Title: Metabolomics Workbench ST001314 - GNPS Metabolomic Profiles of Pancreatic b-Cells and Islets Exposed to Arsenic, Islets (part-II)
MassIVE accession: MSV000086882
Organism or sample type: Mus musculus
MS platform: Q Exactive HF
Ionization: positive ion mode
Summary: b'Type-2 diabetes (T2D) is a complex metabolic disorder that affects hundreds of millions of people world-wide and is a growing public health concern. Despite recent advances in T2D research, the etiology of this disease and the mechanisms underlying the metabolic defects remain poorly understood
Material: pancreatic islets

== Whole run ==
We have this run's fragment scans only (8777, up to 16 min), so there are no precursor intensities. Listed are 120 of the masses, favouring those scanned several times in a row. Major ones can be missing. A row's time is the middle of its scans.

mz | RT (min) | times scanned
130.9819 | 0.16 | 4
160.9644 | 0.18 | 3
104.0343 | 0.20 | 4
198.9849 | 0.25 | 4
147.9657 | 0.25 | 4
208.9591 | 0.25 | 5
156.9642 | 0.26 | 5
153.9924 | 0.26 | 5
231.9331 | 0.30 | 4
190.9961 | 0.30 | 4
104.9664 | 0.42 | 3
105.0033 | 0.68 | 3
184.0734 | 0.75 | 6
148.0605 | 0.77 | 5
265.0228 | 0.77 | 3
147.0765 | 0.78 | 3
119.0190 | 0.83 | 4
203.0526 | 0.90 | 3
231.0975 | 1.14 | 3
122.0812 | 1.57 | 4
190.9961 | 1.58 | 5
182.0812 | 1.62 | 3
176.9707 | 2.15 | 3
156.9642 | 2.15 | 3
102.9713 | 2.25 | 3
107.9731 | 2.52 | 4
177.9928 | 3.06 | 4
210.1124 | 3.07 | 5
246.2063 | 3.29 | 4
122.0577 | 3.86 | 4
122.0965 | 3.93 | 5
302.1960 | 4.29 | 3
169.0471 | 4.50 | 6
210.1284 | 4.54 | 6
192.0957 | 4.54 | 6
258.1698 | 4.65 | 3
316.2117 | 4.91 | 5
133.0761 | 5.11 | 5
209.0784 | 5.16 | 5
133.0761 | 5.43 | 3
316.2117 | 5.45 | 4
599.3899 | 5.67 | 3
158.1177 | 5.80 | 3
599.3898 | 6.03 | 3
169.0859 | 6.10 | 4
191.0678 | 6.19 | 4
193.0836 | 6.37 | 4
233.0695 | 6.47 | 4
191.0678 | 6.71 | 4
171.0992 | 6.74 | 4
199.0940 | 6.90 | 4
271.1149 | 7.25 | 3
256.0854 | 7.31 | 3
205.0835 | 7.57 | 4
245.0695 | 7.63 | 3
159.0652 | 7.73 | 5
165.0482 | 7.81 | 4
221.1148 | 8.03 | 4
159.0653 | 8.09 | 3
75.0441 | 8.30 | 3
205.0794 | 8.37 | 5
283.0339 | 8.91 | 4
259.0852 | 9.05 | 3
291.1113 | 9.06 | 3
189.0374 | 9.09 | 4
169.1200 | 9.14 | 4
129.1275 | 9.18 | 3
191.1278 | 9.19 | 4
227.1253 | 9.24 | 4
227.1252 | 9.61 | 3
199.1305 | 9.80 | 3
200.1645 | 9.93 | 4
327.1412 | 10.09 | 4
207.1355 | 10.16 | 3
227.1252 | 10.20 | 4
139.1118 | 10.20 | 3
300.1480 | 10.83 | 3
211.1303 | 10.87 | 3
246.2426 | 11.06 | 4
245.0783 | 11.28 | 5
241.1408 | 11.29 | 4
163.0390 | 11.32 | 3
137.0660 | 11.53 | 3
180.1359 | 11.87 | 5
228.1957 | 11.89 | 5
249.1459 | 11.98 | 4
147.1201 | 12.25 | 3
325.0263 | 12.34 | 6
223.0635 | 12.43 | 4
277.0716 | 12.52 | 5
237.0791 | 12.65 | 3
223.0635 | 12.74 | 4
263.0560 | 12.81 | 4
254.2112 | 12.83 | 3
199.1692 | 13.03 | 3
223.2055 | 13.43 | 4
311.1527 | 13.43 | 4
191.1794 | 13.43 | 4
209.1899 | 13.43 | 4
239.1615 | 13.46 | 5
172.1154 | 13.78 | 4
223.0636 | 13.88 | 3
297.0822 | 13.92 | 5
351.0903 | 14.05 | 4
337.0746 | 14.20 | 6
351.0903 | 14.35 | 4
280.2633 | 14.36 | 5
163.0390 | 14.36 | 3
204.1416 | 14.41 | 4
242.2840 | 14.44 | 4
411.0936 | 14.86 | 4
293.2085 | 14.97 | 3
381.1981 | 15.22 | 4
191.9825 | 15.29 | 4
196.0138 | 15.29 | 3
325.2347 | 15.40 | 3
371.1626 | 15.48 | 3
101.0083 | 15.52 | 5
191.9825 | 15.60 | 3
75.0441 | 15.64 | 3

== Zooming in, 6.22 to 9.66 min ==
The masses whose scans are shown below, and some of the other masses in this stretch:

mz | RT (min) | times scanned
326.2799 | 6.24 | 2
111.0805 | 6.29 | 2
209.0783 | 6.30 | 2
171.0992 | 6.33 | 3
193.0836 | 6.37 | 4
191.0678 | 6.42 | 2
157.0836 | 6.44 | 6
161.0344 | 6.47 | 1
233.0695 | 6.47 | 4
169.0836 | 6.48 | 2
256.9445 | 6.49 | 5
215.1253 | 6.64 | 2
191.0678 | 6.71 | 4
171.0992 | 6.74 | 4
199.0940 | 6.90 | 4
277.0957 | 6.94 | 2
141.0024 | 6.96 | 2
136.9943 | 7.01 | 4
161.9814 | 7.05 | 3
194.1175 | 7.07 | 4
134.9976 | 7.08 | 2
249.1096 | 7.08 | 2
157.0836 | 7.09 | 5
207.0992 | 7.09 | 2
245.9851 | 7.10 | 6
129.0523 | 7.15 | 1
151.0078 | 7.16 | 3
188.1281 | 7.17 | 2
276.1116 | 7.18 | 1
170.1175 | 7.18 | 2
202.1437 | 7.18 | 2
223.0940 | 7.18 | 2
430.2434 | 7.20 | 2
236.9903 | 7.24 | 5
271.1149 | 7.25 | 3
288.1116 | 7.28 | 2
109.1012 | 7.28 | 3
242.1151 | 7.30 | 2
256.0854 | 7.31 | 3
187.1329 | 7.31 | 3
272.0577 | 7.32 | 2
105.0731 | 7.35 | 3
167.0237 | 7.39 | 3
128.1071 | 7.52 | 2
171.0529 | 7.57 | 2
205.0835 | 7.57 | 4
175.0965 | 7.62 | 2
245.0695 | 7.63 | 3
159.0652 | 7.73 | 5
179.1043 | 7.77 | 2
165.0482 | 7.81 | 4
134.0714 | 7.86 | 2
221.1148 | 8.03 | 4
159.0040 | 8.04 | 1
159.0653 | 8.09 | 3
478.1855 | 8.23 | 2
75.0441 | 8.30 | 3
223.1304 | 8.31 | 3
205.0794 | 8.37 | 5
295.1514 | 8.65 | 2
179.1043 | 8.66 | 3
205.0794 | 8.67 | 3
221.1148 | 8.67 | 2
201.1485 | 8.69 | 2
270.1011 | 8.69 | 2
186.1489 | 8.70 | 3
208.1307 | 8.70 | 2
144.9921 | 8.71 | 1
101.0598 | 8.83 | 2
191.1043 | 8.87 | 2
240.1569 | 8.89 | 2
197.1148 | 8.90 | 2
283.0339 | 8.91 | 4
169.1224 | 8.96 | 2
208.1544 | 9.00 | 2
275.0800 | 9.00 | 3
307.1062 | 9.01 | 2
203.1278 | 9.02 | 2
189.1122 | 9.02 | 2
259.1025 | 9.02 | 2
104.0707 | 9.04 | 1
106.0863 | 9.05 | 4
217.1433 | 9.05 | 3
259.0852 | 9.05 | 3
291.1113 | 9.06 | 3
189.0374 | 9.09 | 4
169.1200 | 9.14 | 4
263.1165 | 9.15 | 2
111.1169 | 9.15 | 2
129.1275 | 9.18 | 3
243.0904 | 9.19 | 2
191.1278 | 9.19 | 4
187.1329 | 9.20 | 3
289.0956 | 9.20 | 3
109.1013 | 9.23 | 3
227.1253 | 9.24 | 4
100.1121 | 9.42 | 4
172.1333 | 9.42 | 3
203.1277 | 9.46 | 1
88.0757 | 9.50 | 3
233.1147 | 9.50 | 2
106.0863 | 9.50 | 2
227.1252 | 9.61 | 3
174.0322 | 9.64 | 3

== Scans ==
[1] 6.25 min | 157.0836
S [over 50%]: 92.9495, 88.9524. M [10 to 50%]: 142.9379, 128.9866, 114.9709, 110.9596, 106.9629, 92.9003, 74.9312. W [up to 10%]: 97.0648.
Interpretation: Tentative composition C6H14NaO3+. The call may need more than this one scan. Some main peaks are unassigned, so the spectrum may be mixed.

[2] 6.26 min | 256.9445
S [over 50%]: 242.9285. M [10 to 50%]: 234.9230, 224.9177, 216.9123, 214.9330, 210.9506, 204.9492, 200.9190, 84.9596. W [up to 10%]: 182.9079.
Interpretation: Likely inorganic or metal-containing ion. Confidence 0.80.

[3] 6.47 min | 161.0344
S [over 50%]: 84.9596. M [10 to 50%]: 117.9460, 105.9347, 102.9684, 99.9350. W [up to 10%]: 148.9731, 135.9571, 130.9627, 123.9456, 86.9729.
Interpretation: Likely inorganic or metal-containing ion. Confidence 0.80.

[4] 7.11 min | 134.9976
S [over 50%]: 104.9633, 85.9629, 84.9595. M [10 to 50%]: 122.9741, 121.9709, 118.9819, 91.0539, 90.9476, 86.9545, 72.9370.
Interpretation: Likely inorganic or metal-containing ion. Confidence 0.80.

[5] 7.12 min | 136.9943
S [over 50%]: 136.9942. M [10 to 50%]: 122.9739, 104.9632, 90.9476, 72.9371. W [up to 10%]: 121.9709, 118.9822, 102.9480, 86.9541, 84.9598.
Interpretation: Likely inorganic or metal-containing ion. Confidence 0.80.

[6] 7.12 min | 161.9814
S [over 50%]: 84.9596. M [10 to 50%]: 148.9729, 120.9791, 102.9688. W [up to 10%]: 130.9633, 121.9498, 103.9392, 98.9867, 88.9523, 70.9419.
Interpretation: Likely inorganic or metal-containing ion. Confidence 0.80.

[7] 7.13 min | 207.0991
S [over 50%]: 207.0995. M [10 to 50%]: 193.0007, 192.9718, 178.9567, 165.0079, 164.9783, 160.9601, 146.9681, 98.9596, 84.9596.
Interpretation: The ion is C10H16NaO3+. Another ion of the same compound would help confirm this. Some main peaks are unassigned, so the spectrum may be mixed.

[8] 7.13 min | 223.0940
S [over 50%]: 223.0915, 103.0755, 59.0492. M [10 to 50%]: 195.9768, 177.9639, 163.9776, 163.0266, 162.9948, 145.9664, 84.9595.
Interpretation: Formula: undetermined. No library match.

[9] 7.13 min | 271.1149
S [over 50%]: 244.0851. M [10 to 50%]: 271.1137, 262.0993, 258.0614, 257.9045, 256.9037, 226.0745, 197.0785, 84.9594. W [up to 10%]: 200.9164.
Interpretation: Tentative composition C11H20NaO6+. The call may need more than this one scan. Some main peaks are unassigned, so the spectrum may be mixed.

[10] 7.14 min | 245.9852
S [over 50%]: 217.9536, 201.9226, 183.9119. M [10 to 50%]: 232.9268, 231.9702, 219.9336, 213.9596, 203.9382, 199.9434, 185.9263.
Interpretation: Likely inorganic or metal-containing ion. Confidence 0.80.

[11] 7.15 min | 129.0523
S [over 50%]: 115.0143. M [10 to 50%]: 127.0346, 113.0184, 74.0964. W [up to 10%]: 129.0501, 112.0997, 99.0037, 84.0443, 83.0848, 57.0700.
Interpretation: Reads as magnesium adduct ion (MgC6H10Na+). Confidence 0.62.

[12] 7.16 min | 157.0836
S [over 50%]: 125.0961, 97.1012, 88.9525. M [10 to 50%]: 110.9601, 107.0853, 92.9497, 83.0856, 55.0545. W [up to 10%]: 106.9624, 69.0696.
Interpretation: Formula: undetermined. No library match.

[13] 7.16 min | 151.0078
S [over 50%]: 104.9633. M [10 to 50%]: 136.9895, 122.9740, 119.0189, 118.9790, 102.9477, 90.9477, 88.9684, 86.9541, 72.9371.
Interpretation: Likely inorganic or metal-containing ion. Confidence 0.80.

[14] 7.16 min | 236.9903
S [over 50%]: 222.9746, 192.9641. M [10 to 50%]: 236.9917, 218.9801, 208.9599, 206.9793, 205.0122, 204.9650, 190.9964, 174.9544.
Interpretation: Likely inorganic or metal-containing ion. Confidence 0.80.

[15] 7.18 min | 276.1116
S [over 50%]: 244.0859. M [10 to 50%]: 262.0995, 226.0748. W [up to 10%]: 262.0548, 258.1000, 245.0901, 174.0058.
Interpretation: Mass differences fit CH4O to 244.0859. Formula: undetermined. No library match.

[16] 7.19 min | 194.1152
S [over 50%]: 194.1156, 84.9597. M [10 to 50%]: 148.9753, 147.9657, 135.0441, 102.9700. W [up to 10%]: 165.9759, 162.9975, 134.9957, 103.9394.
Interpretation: The ion is C9H17NNaO2+. Another ion of the same compound would help confirm this. Some main peaks are unassigned, so the spectrum may be mixed.

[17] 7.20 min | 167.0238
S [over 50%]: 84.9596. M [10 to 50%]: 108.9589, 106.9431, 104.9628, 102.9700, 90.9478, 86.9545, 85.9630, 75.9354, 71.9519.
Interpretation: Likely inorganic or metal-containing ion. Confidence 0.80.

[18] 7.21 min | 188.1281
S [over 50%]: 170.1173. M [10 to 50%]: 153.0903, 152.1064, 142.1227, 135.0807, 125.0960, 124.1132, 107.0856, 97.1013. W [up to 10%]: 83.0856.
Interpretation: Tentatively 9-amino-9-oxononanoic acid, NC(=O)CCCCCCCC(=O)O (C9H17NO3, [M+H]+). Confidence 0.52.
Chance of each structure for C9H17NO3 [M+H]+: 9-amino-9-oxononanoic acid, NC(=O)CCCCCCCC(=O)O: 0.52 | 8-amino-7-oxononanoic acid, CC(N)C(=O)CCCCCC(=O)O: 0.07 | 8-amino-2-methyl-8-oxooctanoic acid, CC(CCCCCC(N)=O)C(=O)O: 0.05 | something else: 0.36
Annotated peaks: 170.1173 C9H16NO2+ (H2O lost) | 153.0903 C9H13O2+ (H2O + NH3 lost) | 152.1064 C9H14NO+ (2 H2O lost) | 142.1227 C8H16NO+ (CH2O2 lost) | 135.0807 C9H11O+ (2 H2O + NH3 lost) | 125.0960 C8H13O+ (CH5NO2 lost) | 107.0856 C8H11+ | 97.1013 C7H13+ (C2H5NO3 lost) | 83.0856 C6H11+ (C3H7NO3 lost)

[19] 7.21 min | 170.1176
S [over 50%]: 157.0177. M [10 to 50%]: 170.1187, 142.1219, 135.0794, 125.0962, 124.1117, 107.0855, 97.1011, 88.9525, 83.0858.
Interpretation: Appears at about the same time as scan 18, and together they fit one molecule, C9H17NO3, as [M+H]+ there and [M+H-H2O]+ here. That would make the ion C9H16NO2+.
Annotated peaks: 170.1187 precursor | 142.1219 C8H16NO+ (CO lost) | 135.0794 C9H11O+ (H2O + NH3 lost) | 125.0962 C8H13O+ (CH3NO lost) | 124.1117 C8H14N+ (CH2O2 lost) | 107.0855 C8H11+ (CH5NO2 lost) | 97.1011 C7H13+ (C2H3NO2 lost) | 83.0858 C6H11+ (C3H5NO2 lost)

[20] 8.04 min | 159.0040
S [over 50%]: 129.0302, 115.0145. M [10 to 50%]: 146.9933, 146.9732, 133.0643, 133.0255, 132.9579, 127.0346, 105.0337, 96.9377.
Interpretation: Mass differences fit CO2 to 115.0145. Formula: undetermined. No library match.

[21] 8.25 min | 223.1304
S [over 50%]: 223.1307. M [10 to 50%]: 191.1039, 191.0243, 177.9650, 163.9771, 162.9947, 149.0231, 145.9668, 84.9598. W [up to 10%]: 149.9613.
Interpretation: Tentative composition C11H20NaO3+. This scan alone may not settle the call.

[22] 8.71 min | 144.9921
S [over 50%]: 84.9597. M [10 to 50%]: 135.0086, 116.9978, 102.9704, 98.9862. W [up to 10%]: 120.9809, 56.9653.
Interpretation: Likely inorganic or metal-containing ion. Confidence 0.80.

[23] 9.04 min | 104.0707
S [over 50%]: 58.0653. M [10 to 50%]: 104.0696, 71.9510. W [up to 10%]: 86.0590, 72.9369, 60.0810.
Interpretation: C4H10NO2+; most likely C4H9NO2 as [M+H]+. No structure assigned. Confidence 0.94.
Annotated peaks: 104.0696 precursor | 86.0590 C4H8NO+ (H2O lost) | 60.0810 C3H10N+ (CO2 lost) | 58.0653 C3H8N+ (CH2O2 lost)

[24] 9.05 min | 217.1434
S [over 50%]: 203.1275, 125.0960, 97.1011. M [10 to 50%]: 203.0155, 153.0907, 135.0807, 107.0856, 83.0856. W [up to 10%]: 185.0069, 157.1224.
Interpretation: C11H21O4+; most likely C11H20O4 as [M+H]+. No structure assigned. Confidence 0.98.
Chance of each structure for C11H20O4 [M+H]+: Dimethyl azelate, COC(=O)CCCCCCCC(=O)OC: 0.51 | 10-Methoxy-10-oxodecanoic acid, COC(=O)CCCCCCCCC(=O)O: 0.04 | something else: 0.45
Annotated peaks: 203.1275 C10H19O4+ (CH2 lost) | 157.1224 C9H17O2+ (C2H4O2 lost) | 153.0907 C9H13O2+ | 135.0807 C9H11O+ | 125.0960 C8H13O+ (C3H8O3 lost) | 107.0856 C8H11+ | 97.1011 C7H13+ (C4H8O4 lost) | 83.0856 C6H11+ (C5H10O4 lost)

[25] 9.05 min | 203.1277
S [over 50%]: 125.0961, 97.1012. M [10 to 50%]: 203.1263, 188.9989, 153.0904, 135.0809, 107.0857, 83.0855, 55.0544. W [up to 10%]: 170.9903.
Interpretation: The ion is C10H19O4+. May be an in-source fragment. Confidence 1.00.
Annotated peaks: 203.1263 precursor | 153.0904 C9H13O2+ | 135.0809 C9H11O+ | 125.0961 C8H13O+ (C2H6O3 lost) | 107.0857 C8H11+ | 97.1012 C7H13+ (C3H6O4 lost) | 83.0855 C6H11+ (C4H8O4 lost) | 55.0544 C4H7+ (C6H12O4 lost)

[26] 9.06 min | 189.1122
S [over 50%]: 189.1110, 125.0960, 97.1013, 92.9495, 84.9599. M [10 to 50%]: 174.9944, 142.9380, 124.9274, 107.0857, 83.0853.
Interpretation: C9H17O4+; most likely C9H16O4 as [M+H]+. No structure assigned. Confidence 0.98.
Chance of each structure for C9H16O4 [M+H]+: Azelaic acid, O=C(O)CCCCCCCC(=O)O: 0.23 | something else: 0.77
Annotated peaks: 189.1110 precursor | 125.0960 C8H13O+ (CH2O2 + H2O lost) | 107.0857 C8H11+ | 97.1013 C7H13+ (C2H4O4 lost) | 83.0853 C6H11+ (C3H6O4 lost)

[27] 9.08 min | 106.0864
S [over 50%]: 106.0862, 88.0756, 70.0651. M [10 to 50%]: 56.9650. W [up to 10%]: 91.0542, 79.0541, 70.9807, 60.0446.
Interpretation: Best structure, with high confidence: Diethanolamine, OCCNCCO (C4H11NO2, [M+H]+). Confidence 0.91. Likely class: Organonitrogen compounds.
Chance of each structure for C4H11NO2 [M+H]+: Diethanolamine, OCCNCCO: 0.91 | something else: 0.09
Annotated peaks: 106.0862 precursor | 88.0756 C4H10NO+ (H2O lost) | 70.0651 C4H8N+ (2 H2O lost) | 60.0446 C2H6NO+ (C2H6O lost)

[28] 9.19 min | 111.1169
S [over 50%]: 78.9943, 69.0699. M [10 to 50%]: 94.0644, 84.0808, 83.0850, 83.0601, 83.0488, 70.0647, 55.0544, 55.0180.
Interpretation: Mass differences fit C2H4 to 83.0850, C3H6 to 69.0699, C4H8 to 55.0544. Formula: undetermined. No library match.

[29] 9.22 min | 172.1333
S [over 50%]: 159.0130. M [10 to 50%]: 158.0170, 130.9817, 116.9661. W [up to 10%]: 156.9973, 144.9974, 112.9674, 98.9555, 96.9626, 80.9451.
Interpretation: Tentative composition C9H18NO2+. The call may need more than this one scan. Some main peaks are unassigned, so the spectrum may be mixed.

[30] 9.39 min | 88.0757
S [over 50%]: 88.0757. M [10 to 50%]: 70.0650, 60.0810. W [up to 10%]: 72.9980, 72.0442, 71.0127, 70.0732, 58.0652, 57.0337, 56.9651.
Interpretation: The ion is C4H10NO+. Confidence 1.00.
Annotated peaks: 88.0757 precursor | 72.0442 C3H6NO+ (CH4 lost) | 70.0650 C4H8N+ (H2O lost) | 60.0810 C3H10N+ (CO lost) | 58.0652 C3H8N+ (CH2O lost) | 57.0337 C3H5O+ (CH5N lost)

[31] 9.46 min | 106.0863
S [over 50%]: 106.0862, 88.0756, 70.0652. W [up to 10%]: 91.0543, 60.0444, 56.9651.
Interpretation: Best structure, with high confidence: Diethanolamine, OCCNCCO (C4H11NO2, [M+H]+). Confidence 0.92. Likely class: Organonitrogen compounds.
Chance of each structure for C4H11NO2 [M+H]+: Diethanolamine, OCCNCCO: 0.92 | something else: 0.08
Annotated peaks: 106.0862 precursor | 88.0756 C4H10NO+ (H2O lost) | 70.0652 C4H8N+ (2 H2O lost) | 60.0444 C2H6NO+ (C2H6O lost)

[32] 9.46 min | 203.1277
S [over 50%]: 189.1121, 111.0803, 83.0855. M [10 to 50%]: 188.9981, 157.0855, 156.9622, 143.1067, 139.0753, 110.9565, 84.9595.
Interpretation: C10H19O4+; most likely C10H18O4 as [M+H]+. No structure assigned. Confidence 0.98.
Annotated peaks: 189.1121 C9H17O4+ (CH2 lost) | 157.0855 C8H13O3+ (C2H6O lost) | 143.1067 C8H15O2+ (C2H4O2 lost) | 139.0753 C8H11O2+ | 111.0803 C7H11O+ (C3H8O3 lost) | 83.0855 C6H11+ (C4H8O4 lost)

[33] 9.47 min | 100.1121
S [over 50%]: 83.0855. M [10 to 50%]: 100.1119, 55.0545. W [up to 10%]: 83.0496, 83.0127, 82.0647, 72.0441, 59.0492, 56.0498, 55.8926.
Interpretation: The ion is C6H14N+. Confidence 1.00.
Annotated peaks: 100.1119 precursor | 83.0855 C6H11+ (NH3 lost) | 56.0498 C3H6N+ (C3H8 lost) | 55.0545 C4H7+ (C2H7N lost)

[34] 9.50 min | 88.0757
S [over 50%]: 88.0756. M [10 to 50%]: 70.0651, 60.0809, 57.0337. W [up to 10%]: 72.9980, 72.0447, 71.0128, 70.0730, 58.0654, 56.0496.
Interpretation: The ion is C4H10NO+. Confidence 1.00.
Annotated peaks: 88.0756 precursor | 72.0447 C3H6NO+ (CH4 lost) | 70.0651 C4H8N+ (H2O lost) | 60.0809 C3H10N+ (CO lost) | 58.0654 C3H8N+ (CH2O lost) | 57.0337 C3H5O+ (CH5N lost) | 56.0496 C3H6N+ (CH4O lost)

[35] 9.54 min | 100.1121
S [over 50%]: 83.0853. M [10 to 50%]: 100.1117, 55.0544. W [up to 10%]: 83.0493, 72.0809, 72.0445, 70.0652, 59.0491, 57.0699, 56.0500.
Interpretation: The ion is C6H14N+. Confidence 1.00. Likely class: Organonitrogen compounds.
Annotated peaks: 100.1117 precursor | 83.0853 C6H11+ (NH3 lost) | 72.0809 C4H10N+ (C2H4 lost) | 70.0652 C4H8N+ (C2H6 lost) | 57.0699 C4H9+ (C2H5N lost) | 56.0500 C3H6N+ (C3H8 lost) | 55.0544 C4H7+ (C2H7N lost)

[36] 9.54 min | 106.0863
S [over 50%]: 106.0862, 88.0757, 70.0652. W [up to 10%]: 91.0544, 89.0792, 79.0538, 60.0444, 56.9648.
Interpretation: Best structure, with high confidence: Diethanolamine, OCCNCCO (C4H11NO2, [M+H]+). Confidence 0.92. Likely class: Organonitrogen compounds.
Chance of each structure for C4H11NO2 [M+H]+: Diethanolamine, OCCNCCO: 0.92 | something else: 0.08
Annotated peaks: 106.0862 precursor | 88.0757 C4H10NO+ (H2O lost) | 70.0652 C4H8N+ (2 H2O lost) | 60.0444 C2H6NO+ (C2H6O lost)

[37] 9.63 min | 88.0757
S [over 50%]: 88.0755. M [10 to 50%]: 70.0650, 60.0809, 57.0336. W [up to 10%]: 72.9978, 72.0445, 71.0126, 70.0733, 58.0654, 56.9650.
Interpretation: The ion is C4H10NO+. Confidence 1.00.
Annotated peaks: 88.0755 precursor | 72.0445 C3H6NO+ (CH4 lost) | 70.0650 C4H8N+ (H2O lost) | 60.0809 C3H10N+ (CO lost) | 58.0654 C3H8N+ (CH2O lost) | 57.0336 C3H5O+ (CH5N lost)

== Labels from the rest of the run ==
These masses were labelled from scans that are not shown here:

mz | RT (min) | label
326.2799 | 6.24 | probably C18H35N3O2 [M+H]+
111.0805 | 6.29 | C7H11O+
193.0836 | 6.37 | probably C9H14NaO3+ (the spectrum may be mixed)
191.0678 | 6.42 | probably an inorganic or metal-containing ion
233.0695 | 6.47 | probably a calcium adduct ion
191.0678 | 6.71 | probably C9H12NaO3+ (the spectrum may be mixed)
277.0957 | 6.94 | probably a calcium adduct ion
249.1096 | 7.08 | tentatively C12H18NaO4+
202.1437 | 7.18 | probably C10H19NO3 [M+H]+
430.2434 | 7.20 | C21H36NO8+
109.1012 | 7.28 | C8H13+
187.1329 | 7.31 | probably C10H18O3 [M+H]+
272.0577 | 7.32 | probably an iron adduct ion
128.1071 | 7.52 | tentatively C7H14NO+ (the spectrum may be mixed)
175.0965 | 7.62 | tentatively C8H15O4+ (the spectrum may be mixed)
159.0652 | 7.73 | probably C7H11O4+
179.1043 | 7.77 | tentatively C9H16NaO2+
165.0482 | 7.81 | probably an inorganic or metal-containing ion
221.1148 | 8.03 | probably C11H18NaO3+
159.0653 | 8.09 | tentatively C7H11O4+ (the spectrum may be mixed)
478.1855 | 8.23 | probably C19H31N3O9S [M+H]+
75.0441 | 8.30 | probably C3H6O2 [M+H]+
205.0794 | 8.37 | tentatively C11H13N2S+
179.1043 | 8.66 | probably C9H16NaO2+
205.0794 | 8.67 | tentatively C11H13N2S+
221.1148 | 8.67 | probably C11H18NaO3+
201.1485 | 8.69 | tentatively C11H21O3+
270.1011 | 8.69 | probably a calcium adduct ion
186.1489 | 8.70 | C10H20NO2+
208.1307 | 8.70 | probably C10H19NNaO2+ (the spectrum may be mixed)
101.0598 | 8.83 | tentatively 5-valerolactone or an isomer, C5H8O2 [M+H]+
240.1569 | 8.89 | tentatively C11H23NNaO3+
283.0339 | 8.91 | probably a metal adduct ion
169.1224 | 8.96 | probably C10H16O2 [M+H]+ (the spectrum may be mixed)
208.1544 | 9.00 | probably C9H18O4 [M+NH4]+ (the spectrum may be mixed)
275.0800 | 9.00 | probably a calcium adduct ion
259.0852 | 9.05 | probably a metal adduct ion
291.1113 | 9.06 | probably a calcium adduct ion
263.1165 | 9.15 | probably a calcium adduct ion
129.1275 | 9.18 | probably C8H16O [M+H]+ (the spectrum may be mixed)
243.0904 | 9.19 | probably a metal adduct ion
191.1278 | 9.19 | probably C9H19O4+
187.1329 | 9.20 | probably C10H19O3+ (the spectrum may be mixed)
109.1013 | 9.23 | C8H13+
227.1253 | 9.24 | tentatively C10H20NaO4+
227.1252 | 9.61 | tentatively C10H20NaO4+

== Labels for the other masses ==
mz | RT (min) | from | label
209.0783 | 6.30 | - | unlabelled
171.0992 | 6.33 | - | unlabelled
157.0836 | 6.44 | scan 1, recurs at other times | tentatively C6H14NaO3+ (the spectrum may be mixed) (perhaps background, or a peak's tail)
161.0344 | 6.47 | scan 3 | probably an inorganic or metal-containing ion
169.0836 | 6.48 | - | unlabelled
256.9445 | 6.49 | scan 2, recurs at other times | probably an inorganic or metal-containing ion (perhaps background, or a peak's tail)
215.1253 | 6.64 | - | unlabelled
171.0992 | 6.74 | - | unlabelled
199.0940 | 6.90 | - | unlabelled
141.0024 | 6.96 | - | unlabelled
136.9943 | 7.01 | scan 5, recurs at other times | probably an inorganic or metal-containing ion (perhaps background, or a peak's tail)
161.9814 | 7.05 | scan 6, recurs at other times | probably an inorganic or metal-containing ion (perhaps background, or a peak's tail)
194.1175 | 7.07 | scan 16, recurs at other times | probably C9H17NNaO2+ (the spectrum may be mixed) (perhaps background, or a peak's tail)
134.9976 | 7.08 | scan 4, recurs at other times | probably an inorganic or metal-containing ion (perhaps background, or a peak's tail)
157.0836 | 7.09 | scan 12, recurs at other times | unlabelled (perhaps background, or a peak's tail)
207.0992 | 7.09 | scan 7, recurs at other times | probably C10H16NaO3+ (the spectrum may be mixed) (perhaps background, or a peak's tail)
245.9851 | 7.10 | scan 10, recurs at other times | probably an inorganic or metal-containing ion (perhaps background, or a peak's tail)
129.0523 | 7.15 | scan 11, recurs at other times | probably a magnesium adduct ion (perhaps background, or a peak's tail)
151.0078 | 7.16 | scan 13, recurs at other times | probably an inorganic or metal-containing ion (perhaps background, or a peak's tail)
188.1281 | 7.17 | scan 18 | tentatively 9-amino-9-oxononanoic acid, C9H17NO3 [M+H]+
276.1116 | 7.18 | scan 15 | unlabelled
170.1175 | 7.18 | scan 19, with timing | probably [M+H-H2O]+ of the molecule that gives 188.1281 (tentatively 9-amino-9-oxononanoic acid)
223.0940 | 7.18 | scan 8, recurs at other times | unlabelled (perhaps background, or a peak's tail)
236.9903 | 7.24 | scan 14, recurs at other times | probably an inorganic or metal-containing ion (perhaps background, or a peak's tail)
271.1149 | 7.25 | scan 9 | tentatively C11H20NaO6+ (the spectrum may be mixed)
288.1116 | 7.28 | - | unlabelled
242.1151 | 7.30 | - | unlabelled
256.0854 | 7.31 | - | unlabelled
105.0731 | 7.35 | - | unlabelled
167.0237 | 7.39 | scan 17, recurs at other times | probably an inorganic or metal-containing ion (perhaps background, or a peak's tail)
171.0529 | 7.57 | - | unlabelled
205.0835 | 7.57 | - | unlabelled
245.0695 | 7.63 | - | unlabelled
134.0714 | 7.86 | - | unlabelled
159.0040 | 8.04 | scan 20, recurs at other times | unlabelled (perhaps background, or a peak's tail)
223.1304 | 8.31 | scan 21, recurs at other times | tentatively C11H20NaO3+ (perhaps background, or a peak's tail)
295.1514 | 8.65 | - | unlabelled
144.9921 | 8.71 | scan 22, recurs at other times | probably an inorganic or metal-containing ion (perhaps background, or a peak's tail)
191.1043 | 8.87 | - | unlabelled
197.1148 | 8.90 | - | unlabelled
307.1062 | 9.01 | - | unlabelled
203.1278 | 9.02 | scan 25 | C10H19O4+
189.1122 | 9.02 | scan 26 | probably C9H16O4 [M+H]+
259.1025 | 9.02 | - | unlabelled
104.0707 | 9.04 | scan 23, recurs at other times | probably C4H9NO2 [M+H]+ (perhaps background, or a peak's tail)
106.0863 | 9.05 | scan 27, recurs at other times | Diethanolamine, C4H11NO2 [M+H]+, usually a lab contaminant (perhaps background, or a peak's tail)
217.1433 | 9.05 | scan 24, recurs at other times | probably C11H20O4 [M+H]+ (perhaps background, or a peak's tail)
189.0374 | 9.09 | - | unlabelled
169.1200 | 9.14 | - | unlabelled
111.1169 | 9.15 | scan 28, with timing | probably [M+H-H2O]+ of the molecule that gives 129.1275 (C8H16O)
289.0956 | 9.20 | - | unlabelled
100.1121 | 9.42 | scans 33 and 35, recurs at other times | C6H14N+ (perhaps background, or a peak's tail)
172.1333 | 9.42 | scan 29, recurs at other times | tentatively C9H18NO2+ (the spectrum may be mixed) (perhaps background, or a peak's tail)
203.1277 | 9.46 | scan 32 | probably C10H18O4 [M+H]+
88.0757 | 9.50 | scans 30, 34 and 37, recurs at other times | C4H10NO+ (perhaps background, or a peak's tail)
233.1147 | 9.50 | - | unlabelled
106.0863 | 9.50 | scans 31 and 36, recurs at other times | Diethanolamine, C4H11NO2 [M+H]+, usually a lab contaminant (perhaps background, or a peak's tail)
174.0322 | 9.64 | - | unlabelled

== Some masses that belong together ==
- At 7.17 min, 2 masses probably come from one molecule, tentatively 9-amino-9-oxononanoic acid (C9H17NO3): 188.1281 [M+H]+ and 170.1175 [M+H-H2O]+.
- At 9.18 min, 2 masses probably come from one molecule, C8H16O: 129.1275 [M+H]+ and 111.1169 [M+H-H2O]+.